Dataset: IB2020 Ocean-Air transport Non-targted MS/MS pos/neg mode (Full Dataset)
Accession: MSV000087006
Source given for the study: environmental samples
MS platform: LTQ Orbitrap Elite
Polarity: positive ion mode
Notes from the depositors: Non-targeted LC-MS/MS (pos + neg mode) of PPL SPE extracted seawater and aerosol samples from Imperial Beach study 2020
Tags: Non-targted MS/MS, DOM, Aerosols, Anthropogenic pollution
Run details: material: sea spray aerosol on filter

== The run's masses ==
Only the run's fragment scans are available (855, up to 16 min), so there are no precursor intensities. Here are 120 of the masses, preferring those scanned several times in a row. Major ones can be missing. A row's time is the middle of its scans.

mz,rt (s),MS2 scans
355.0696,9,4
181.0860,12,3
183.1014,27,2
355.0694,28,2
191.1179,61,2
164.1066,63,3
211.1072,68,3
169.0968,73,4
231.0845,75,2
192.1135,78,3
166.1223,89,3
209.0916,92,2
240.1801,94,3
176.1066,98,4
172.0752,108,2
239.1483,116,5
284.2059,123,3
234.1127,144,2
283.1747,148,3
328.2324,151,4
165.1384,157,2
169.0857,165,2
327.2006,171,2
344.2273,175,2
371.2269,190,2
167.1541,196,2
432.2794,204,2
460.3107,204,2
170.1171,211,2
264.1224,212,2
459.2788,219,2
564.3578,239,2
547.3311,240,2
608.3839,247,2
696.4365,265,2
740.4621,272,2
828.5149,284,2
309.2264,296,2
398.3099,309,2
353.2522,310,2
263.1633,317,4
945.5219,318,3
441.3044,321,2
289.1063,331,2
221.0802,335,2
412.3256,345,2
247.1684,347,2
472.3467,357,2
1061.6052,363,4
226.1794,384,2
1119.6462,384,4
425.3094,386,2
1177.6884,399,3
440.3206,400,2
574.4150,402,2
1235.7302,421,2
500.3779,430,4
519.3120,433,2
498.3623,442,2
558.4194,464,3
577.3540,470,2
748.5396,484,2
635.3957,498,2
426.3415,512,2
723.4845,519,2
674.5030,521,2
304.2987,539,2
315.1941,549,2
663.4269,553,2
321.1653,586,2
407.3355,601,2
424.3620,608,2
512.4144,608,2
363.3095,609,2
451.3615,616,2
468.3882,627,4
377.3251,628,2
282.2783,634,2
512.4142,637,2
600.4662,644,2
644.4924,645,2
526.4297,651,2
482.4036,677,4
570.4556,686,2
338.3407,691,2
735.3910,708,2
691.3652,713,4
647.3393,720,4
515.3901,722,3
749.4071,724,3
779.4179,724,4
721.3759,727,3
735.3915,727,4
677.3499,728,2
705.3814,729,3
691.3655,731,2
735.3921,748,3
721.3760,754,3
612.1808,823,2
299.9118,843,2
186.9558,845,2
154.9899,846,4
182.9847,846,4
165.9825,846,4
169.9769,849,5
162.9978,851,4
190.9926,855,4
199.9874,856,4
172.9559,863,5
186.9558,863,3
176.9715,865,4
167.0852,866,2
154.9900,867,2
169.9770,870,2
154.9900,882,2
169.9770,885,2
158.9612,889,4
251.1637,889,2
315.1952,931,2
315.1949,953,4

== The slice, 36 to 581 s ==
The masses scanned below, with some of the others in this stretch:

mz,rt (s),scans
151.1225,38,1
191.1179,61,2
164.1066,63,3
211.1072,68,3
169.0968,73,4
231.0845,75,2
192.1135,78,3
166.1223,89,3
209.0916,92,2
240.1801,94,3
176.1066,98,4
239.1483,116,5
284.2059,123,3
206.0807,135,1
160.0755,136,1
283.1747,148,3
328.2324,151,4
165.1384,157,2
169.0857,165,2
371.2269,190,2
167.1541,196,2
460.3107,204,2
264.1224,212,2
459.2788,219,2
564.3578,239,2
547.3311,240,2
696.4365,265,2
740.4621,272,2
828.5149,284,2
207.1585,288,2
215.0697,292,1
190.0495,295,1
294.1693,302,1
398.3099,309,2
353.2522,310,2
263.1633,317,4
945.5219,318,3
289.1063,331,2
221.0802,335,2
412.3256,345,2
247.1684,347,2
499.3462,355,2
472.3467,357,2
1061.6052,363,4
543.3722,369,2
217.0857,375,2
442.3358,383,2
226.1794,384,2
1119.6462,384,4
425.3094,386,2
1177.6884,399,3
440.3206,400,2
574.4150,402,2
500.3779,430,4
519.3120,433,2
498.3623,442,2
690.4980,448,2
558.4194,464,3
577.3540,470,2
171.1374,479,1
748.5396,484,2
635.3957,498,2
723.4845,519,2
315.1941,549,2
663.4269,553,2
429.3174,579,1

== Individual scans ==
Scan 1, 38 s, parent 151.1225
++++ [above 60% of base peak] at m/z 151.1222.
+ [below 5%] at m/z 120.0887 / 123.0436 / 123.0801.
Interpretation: C9H15N2+; most likely C9H14N2 as [M+H]+. No structure assigned.

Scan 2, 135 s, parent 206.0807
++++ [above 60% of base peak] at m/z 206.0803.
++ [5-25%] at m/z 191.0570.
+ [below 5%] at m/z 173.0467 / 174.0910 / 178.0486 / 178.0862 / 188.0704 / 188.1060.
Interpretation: C11H12NO3+; most likely C11H11NO3 as [M+H]+. No structure assigned. Confidence 0.71.
Fragment ions:
173.0467 C10H7NO2+•
178.0486 C9H8NO3+ (C2H4 lost)
178.0862 C10H12NO2+ (CO lost)
188.0704 C11H10NO2+ (H2O lost)
191.0570 C10H9NO3+•
206.0803 precursor

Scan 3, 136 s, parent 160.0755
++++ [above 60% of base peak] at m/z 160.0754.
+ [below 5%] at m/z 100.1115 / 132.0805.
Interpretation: Ion formula probably C10H10NO+. This scan alone may not settle the call.

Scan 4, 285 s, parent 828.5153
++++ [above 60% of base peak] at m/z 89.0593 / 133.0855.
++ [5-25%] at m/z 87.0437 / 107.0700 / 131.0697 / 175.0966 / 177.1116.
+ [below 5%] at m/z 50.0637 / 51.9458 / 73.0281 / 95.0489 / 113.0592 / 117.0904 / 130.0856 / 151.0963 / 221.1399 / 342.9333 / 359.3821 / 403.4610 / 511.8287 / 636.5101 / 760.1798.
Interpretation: [M+NH4]+ of C36H74O19; best candidate, uncertain: OCCOCCOCCOCCOCCOCCOCCOCCOCCOCCOCCOCCOCCOCCOCCOCCOCCOCCO. Confidence 0.70. Class: Organooxygen compounds.
Fragment ions:
87.0437 C4H7O2+
89.0593 C4H9O2+
107.0700 C4H11O3+
131.0697 C6H11O3+
133.0855 C6H13O3+
175.0966 C8H15O4+
177.1116 C8H17O4+
Chance of each structure for C36H74O19 [M+NH4]+:
OCCOCCOCCOCCOCCOCCOCCOCCOCCOCCOCCOCCOCCOCCOCCOCCOCCOCCO: 70%
other: 30%

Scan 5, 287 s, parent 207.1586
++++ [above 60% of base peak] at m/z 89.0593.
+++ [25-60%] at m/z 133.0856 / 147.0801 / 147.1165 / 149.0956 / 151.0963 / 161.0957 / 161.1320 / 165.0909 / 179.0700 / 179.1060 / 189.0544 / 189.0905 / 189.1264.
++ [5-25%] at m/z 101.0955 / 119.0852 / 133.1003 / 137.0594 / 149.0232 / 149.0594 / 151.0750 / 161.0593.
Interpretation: The ion is C10H23O4+. This scan alone may not settle the call.

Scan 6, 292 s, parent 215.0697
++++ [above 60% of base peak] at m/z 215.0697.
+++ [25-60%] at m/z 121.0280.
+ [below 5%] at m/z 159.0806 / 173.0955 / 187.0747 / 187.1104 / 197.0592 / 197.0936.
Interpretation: The ion is C13H11O3+. Confidence 1.00.
Fragment ions:
121.0280 C7H5O2+ (C6H6O lost)
187.0747 C12H11O2+ (CO lost)
215.0697 precursor

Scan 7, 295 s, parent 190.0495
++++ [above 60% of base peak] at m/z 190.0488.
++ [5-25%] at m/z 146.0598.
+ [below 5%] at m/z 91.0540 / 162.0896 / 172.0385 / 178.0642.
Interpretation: C10H8NO3+; most likely C10H7NO3 as [M+H]+. No structure assigned. Confidence 0.75.
Fragment ions:
91.0540 C7H7+ (C3HNO3 lost)
146.0598 C9H8NO+ (CO2 lost)
172.0385 C10H6NO2+ (H2O lost)
190.0488 precursor
Chance of each structure for C10H7NO3 [M+H]+:
O=C(O)c1ccc(O)c2ncccc12: 17%
other: 83%

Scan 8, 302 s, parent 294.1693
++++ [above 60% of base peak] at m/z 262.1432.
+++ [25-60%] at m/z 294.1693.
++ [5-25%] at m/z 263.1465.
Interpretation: The ion is C16H24NO4+. Confidence 1.00.
Fragment ions:
262.1432 C15H20NO3+ (CH4O lost)
294.1693 precursor

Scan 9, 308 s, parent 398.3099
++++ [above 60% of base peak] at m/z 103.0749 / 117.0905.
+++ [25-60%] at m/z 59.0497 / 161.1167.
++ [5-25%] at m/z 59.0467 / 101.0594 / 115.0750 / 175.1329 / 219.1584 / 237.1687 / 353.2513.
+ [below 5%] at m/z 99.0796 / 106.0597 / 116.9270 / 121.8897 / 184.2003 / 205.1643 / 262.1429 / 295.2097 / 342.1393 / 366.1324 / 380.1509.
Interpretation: C19H44NO7+; most likely C19H40O7 as [M+NH4]+. No structure assigned. Confidence 0.83. Class: Organooxygen compounds.
Fragment ions:
59.0497 C3H7O+
101.0594 C5H9O2+
103.0749 C5H11O2+
115.0750 C6H11O2+
117.0905 C6H13O2+
161.1167 C8H17O3+
175.1329 C9H19O3+
237.1687 C11H25O5+ (C8H19NO2 lost)
353.2513 C17H37O7+ (C2H7N lost)

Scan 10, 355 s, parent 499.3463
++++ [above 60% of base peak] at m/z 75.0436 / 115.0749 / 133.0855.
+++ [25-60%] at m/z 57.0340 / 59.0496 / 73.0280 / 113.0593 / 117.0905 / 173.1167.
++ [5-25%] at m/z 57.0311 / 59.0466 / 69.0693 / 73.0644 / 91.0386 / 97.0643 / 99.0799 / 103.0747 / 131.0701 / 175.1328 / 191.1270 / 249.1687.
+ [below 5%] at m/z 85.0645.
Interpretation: C24H51O10+; most likely C24H50O10 as [M+H]+. No structure assigned. Confidence 0.89.
Fragment ions:
57.0340 C3H5O+
59.0496 C3H7O+
69.0693 C5H9+
73.0280 C3H5O2+
73.0644 C4H9O+
75.0436 C3H7O2+
85.0645 C5H9O+
91.0386 C3H7O3+
97.0643 C6H9O+
99.0799 C6H11O+
103.0747 C5H11O2+
113.0593 C6H9O2+
115.0749 C6H11O2+
117.0905 C6H13O2+
131.0701 C6H11O3+
133.0855 C6H13O3+
173.1167 C9H17O3+
175.1328 C9H19O3+
191.1270 C9H19O4+
249.1687 C12H25O5+

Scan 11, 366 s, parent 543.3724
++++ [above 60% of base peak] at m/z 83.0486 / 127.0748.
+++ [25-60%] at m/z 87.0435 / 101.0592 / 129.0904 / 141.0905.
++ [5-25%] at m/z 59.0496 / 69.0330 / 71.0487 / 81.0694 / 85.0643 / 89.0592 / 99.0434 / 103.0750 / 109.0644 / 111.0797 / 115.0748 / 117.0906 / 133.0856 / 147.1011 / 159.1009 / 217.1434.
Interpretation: Ion formula probably C26H55O11+. Confidence 0.76.
Fragment ions:
59.0496 C3H7O+
69.0330 C4H5O+
71.0487 C4H7O+
81.0694 C6H9+
83.0486 C5H7O+
85.0643 C5H9O+
87.0435 C4H7O2+
89.0592 C4H9O2+
99.0434 C5H7O2+
101.0592 C5H9O2+
103.0750 C5H11O2+
109.0644 C7H9O+
111.0797 C7H11O+
115.0748 C6H11O2+
117.0906 C6H13O2+
127.0748 C7H11O2+
129.0904 C7H13O2+
133.0856 C6H13O3+
141.0905 C8H13O2+
147.1011 C7H15O3+
159.1009 C8H15O3+
217.1434 C11H21O4+

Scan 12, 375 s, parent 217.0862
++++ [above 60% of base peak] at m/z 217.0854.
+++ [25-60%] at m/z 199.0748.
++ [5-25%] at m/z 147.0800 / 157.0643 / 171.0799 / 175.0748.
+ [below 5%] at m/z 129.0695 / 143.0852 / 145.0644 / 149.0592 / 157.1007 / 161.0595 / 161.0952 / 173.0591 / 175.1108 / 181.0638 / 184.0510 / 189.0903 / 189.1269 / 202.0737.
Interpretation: C13H13O3+; most likely C13H12O3 as [M+H]+. No structure assigned. Confidence 0.86.
Fragment ions:
145.0644 C10H9O+ (C3H4O2 lost)
147.0800 C10H11O+ (C3H2O2 lost)
149.0592 C9H9O2+ (C4H4O lost)
157.0643 C11H9O+ (C2H4O2 lost)
171.0799 C12H11O+ (CH2O2 lost)
173.0591 C11H9O2+ (C2H4O lost)
175.0748 C11H11O2+ (C2H2O lost)
189.0903 C12H13O2+ (CO lost)
199.0748 C13H11O2+ (H2O lost)
217.0854 precursor

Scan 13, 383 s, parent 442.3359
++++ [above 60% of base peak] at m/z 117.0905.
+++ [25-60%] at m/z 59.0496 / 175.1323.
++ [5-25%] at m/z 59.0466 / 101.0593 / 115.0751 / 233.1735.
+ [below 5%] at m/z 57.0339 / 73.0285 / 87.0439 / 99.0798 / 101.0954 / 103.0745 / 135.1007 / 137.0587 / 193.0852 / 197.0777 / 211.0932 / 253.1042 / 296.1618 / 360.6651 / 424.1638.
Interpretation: Likely PPG (7), CC(O)COC(C)COC(C)COC(C)COC(C)COC(C)COC(C)CO or a close isomer (C21H44O8, [M+NH4]+). Confidence 0.90. Class: Organooxygen compounds.
Fragment ions:
59.0496 C3H7O+
87.0439 C4H7O2+
101.0593 C5H9O2+
115.0751 C6H11O2+
117.0905 C6H13O2+
175.1323 C9H19O3+
233.1735 C12H25O4+
Chance of each structure for C21H44O8 [M+NH4]+:
PPG (7), CC(O)COC(C)COC(C)COC(C)COC(C)COC(C)COC(C)CO: 50%
CC(O)COCC(C)OCC(C)OCC(C)OCC(C)OCC(C)OCC(C)O: 6%
other: 44%

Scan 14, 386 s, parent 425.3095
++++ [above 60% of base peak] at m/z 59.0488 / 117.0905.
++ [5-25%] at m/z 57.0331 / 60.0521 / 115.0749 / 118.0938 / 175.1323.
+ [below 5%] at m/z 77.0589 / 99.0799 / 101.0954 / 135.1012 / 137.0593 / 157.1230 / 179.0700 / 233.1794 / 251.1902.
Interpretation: Comes out with scan 13, and together they fit one molecule, C21H44O8, as [M+NH4]+ there and [M+H]+ here. Level 2: PPG (7) | C21H44O8 | [M+H]+ | CC(O)COC(C)COC(C)COC(C)COC(C)COC(C)COC(C)CO. (Organic oxygen compounds / Organooxygen compounds).
Fragment ions:
57.0331 C3H5O+
59.0488 C3H7O+
115.0749 C6H11O2+
117.0905 C6H13O2+
175.1323 C9H19O3+

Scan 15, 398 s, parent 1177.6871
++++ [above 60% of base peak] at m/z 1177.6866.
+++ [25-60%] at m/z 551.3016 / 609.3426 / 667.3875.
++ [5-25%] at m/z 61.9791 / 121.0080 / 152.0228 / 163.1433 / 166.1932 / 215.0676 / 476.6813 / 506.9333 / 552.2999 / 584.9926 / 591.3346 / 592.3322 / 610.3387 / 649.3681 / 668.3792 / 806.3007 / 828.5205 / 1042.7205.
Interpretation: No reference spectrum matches. No formula scored well. Fragments with one fitting formula: 163.1433 C7H19N2O2+.

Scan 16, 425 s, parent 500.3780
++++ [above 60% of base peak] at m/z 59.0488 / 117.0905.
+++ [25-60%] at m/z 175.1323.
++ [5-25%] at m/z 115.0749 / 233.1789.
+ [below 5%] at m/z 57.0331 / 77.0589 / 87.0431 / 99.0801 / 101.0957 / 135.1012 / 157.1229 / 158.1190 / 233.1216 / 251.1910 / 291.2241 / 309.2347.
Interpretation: Likely PPG (8), CC(O)COC(C)COC(C)COC(C)COC(C)COC(C)COC(C)COC(C)CO (C24H50O9, [M+NH4]+). Confidence 0.71. Class: Organooxygen compounds.
Fragment ions:
57.0331 C3H5O+
59.0488 C3H7O+
99.0801 C6H11O+
115.0749 C6H11O2+
117.0905 C6H13O2+
175.1323 C9H19O3+
Chance of each structure for C24H50O9 [M+NH4]+:
PPG (8), CC(O)COC(C)COC(C)COC(C)COC(C)COC(C)COC(C)COC(C)CO: 71%
CC(O)COC(C)COC(C)COC(C)COCC(C)OCC(C)OCC(C)OCC(C)O: 6%
other: 23%

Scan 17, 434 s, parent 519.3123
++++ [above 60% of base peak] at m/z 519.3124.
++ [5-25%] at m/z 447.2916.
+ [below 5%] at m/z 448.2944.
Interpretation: C24H48NaO10+; most likely C24H48O10 as [M+Na]+. No structure assigned. Confidence 0.85. Class: Carboxylic acids and derivatives.
Fragment ions:
447.2916 C21H44NaO8+ (C3H4O2 lost)
519.3124 precursor
Chance of each structure for C24H48O10 [M+Na]+:
CC(O)COC(C)COC(C)COC(C)COC(C)COC(C)COC(C)COCCC(=O)O: 22%
CC(O)COC(C)COC(C)COC(C)COC(C)COC(C)COC(C)COC(C)C(=O)O (in silico): 4%
CCCCCCCOCCOCCOCCOCCOCCOCCOCCOCCC(=O)O: 3%
CC(CO)OCC(C)OCC(C)OCC(C)OCC(C)OCC(C)OCC(C)OCCC(=O)O (in silico): 3%
other: 68%

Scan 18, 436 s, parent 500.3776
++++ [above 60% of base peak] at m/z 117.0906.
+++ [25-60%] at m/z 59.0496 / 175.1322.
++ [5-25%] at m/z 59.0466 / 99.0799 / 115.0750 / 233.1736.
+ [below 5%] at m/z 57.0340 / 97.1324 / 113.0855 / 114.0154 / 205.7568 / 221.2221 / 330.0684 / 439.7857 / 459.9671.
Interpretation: Likely PPG (8), CC(O)COC(C)COC(C)COC(C)COC(C)COC(C)COC(C)COC(C)CO (C24H50O9, [M+NH4]+). Confidence 0.85. Class: Organooxygen compounds.
Fragment ions:
59.0496 C3H7O+
99.0799 C6H11O+
115.0750 C6H11O2+
117.0906 C6H13O2+
175.1322 C9H19O3+
233.1736 C12H25O4+
Chance of each structure for C24H50O9 [M+NH4]+:
PPG (8), CC(O)COC(C)COC(C)COC(C)COC(C)COC(C)COC(C)COC(C)CO: 85%
other: 15%

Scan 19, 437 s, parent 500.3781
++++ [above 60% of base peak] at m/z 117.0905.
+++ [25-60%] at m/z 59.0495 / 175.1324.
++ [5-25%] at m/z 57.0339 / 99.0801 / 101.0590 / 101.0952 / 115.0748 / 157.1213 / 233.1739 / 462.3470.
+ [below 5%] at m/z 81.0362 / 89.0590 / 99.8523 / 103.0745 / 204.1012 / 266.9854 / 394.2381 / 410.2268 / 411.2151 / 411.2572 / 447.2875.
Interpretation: Likely PPG (8), CC(O)COC(C)COC(C)COC(C)COC(C)COC(C)COC(C)COC(C)CO (C24H50O9, [M+NH4]+). Confidence 0.84. Class: Organooxygen compounds.
Fragment ions:
57.0339 C3H5O+
59.0495 C3H7O+
89.0590 C4H9O2+
99.0801 C6H11O+
101.0590 C5H9O2+
101.0952 C6H13O+
115.0748 C6H11O2+
117.0905 C6H13O2+
157.1213 C9H17O2+
175.1324 C9H19O3+
204.1012 C12H14NO2+
233.1739 C12H25O4+
Chance of each structure for C24H50O9 [M+NH4]+:
PPG (8), CC(O)COC(C)COC(C)COC(C)COC(C)COC(C)COC(C)COC(C)CO: 84%
other: 16%

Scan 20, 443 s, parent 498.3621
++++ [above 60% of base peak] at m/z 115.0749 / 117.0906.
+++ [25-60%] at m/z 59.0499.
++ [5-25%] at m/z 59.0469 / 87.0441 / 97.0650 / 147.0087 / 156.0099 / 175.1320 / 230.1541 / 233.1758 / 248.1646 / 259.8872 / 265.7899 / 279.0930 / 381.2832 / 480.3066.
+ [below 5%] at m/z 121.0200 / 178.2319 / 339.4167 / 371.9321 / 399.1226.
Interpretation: C24H52NO9+; most likely C24H48O9 as [M+NH4]+. No structure assigned. Confidence 0.83.
Fragment ions:
59.0499 C3H7O+
87.0441 C4H7O2+
97.0650 C6H9O+
115.0749 C6H11O2+
117.0906 C6H13O2+
175.1320 C9H19O3+
230.1541 C15H20NO+
233.1758 C15H23NO+•
248.1646 C15H22NO2+
381.2832 C19H41O7+ (C5H11NO2 lost)

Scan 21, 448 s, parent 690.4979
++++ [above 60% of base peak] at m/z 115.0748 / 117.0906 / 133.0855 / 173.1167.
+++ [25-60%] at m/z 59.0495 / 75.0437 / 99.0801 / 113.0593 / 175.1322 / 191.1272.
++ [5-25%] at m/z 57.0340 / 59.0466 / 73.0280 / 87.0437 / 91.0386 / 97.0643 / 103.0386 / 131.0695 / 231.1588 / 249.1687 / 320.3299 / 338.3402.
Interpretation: C33H72NO13+; most likely C33H68O13 as [M+NH4]+. No structure assigned. Confidence 0.82.
Fragment ions:
57.0340 C3H5O+
59.0495 C3H7O+
73.0280 C3H5O2+
75.0437 C3H7O2+
87.0437 C4H7O2+
91.0386 C3H7O3+
97.0643 C6H9O+
99.0801 C6H11O+
103.0386 C4H7O3+
113.0593 C6H9O2+
115.0748 C6H11O2+
117.0906 C6H13O2+
131.0695 C6H11O3+
133.0855 C6H13O3+
173.1167 C9H17O3+
175.1322 C9H19O3+
191.1272 C9H19O4+
231.1588 C12H23O4+
249.1687 C12H25O5+
320.3299 C22H42N+
338.3402 C22H44NO+

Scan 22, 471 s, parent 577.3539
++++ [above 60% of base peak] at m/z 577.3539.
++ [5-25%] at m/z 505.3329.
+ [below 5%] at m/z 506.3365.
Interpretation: [M+Na]+ of C27H54O11; best candidate, uncertain: CCCCCCCCOCCOCCOCCOCCOCCOCCOCCOCCOCCC(=O)O. Confidence 0.51. Class: Carboxylic acids and derivatives.
Fragment ions:
505.3329 C24H50NaO9+ (C3H4O2 lost)
577.3539 precursor
Chance of each structure for C27H54O11 [M+Na]+:
CCCCCCCCOCCOCCOCCOCCOCCOCCOCCOCCOCCC(=O)O: 51%
other: 49%

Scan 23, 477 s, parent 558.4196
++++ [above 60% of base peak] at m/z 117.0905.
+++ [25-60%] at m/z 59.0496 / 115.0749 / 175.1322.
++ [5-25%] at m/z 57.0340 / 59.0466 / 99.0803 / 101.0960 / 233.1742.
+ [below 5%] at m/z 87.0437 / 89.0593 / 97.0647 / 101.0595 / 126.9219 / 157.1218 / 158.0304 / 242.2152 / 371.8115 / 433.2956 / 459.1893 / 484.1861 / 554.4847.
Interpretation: [M+NH4]+ of C27H56O10; best candidate, uncertain: PPG (9), CC(O)COC(C)COC(C)COC(C)COC(C)COC(C)COC(C)COC(C)COC(C)CO. Confidence 0.69. Class: Organooxygen compounds.
Fragment ions:
57.0340 C3H5O+
59.0496 C3H7O+
87.0437 C4H7O2+
99.0803 C6H11O+
101.0960 C6H13O+
115.0749 C6H11O2+
117.0905 C6H13O2+
157.1218 C9H17O2+
175.1322 C9H19O3+
233.1742 C12H25O4+
Chance of each structure for C27H56O10 [M+NH4]+:
PPG (9), CC(O)COC(C)COC(C)COC(C)COC(C)COC(C)COC(C)COC(C)COC(C)CO: 69%
other: 31%

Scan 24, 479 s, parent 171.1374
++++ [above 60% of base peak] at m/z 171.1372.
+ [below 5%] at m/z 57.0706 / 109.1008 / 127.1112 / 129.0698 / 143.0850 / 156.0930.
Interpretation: Ion formula probably C10H19O2+. Possibly formed in the source.

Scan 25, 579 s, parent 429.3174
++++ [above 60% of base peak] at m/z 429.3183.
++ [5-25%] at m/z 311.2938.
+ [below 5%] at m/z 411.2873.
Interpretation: Tentatively Laureth-5, CCCCCCCCCCCCOCCOCCOCCOCCOCCO or a related isomer (C22H46O6, [M+Na]+). Another ion of the same compound would help confirm this. Confidence 0.63.
Fragment ions:
311.2938 C20H39O2+
429.3183 precursor

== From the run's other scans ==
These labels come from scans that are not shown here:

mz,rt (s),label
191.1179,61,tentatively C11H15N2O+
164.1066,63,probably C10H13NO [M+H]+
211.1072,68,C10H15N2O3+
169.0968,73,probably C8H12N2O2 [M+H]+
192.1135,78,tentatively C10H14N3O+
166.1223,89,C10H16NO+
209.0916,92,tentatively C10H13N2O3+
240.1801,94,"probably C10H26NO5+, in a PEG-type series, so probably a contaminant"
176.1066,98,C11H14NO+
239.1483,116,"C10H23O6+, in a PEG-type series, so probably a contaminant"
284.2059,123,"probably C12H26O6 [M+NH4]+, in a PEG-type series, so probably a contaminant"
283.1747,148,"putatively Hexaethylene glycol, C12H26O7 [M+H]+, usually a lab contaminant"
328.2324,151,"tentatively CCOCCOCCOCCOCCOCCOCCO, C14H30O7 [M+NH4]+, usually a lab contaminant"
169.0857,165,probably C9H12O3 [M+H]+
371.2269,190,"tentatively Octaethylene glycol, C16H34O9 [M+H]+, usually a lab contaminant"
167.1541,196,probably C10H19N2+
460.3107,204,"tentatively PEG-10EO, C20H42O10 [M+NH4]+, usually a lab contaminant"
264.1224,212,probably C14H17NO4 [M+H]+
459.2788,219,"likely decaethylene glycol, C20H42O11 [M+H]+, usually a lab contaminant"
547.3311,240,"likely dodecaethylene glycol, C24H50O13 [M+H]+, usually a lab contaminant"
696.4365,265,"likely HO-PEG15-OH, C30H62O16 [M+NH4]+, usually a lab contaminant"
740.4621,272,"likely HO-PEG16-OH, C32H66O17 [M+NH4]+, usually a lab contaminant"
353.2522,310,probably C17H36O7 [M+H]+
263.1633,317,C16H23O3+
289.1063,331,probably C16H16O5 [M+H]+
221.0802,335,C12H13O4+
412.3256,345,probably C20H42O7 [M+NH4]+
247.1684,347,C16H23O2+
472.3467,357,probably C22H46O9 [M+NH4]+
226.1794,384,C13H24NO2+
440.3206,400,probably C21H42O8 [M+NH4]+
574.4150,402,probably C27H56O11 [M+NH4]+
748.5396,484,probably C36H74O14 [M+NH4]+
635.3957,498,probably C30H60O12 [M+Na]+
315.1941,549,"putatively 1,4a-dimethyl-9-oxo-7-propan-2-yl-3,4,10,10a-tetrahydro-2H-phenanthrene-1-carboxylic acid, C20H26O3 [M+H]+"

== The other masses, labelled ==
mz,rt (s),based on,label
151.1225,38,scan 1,probably C9H14N2 [M+H]+
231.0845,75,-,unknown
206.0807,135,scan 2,probably C11H11NO3 [M+H]+
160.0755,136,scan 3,tentatively C10H10NO+
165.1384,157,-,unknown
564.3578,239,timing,"probably [M+NH4]+ of the molecule that gives 547.3311 (likely dodecaethylene glycol), usually a lab contaminant"
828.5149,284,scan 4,"tentatively OCCOCCOCCOCCOCCOCCOCCOCCOCCOCCOCCOCCOCCOCCOCCOCCOCCOCCO, C36H74O19 [M+NH4]+, usually a lab contaminant"
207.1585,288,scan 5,probably C10H23O4+
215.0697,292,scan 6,C13H11O3+
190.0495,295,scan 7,probably C10H7NO3 [M+H]+
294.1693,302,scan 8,C16H24NO4+
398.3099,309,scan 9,probably C19H40O7 [M+NH4]+
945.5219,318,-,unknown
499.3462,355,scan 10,probably C24H50O10 [M+H]+
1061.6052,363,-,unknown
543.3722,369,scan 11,tentatively C26H55O11+
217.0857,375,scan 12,probably C13H12O3 [M+H]+
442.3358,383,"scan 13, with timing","probably [M+NH4]+ of the molecule that gives 425.3094 (putatively PPG (7)), usually a lab contaminant"
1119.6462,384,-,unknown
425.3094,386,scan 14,"putatively PPG (7), C21H44O8 [M+H]+, usually a lab contaminant"
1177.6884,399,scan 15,unknown
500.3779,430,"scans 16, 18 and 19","likely PPG (8), C24H50O9 [M+NH4]+, usually a lab contaminant"
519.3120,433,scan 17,probably C24H48O10 [M+Na]+
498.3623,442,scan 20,probably C24H48O9 [M+NH4]+
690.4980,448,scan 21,probably C33H68O13 [M+NH4]+
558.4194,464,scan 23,"tentatively PPG (9), C27H56O10 [M+NH4]+, usually a lab contaminant"
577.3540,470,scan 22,"tentatively CCCCCCCCOCCOCCOCCOCCOCCOCCOCCOCCOCCC(=O)O, C27H54O11 [M+Na]+, usually a lab contaminant"
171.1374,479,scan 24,tentatively C10H19O2+
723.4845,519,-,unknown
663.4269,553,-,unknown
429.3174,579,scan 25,"tentatively Laureth-5 or an isomer, C22H46O6 [M+Na]+, usually a lab contaminant"

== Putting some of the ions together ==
- At 240 s, 2 masses probably come from one molecule, likely dodecaethylene glycol (C24H50O13), usually a lab contaminant: 547.3311 [M+H]+ and 564.3578 [M+NH4]+.
- At 386 s, 2 masses probably come from one molecule, putatively PPG (7) (C21H44O8), usually a lab contaminant: 425.3094 [M+H]+ and 442.3358 [M+NH4]+.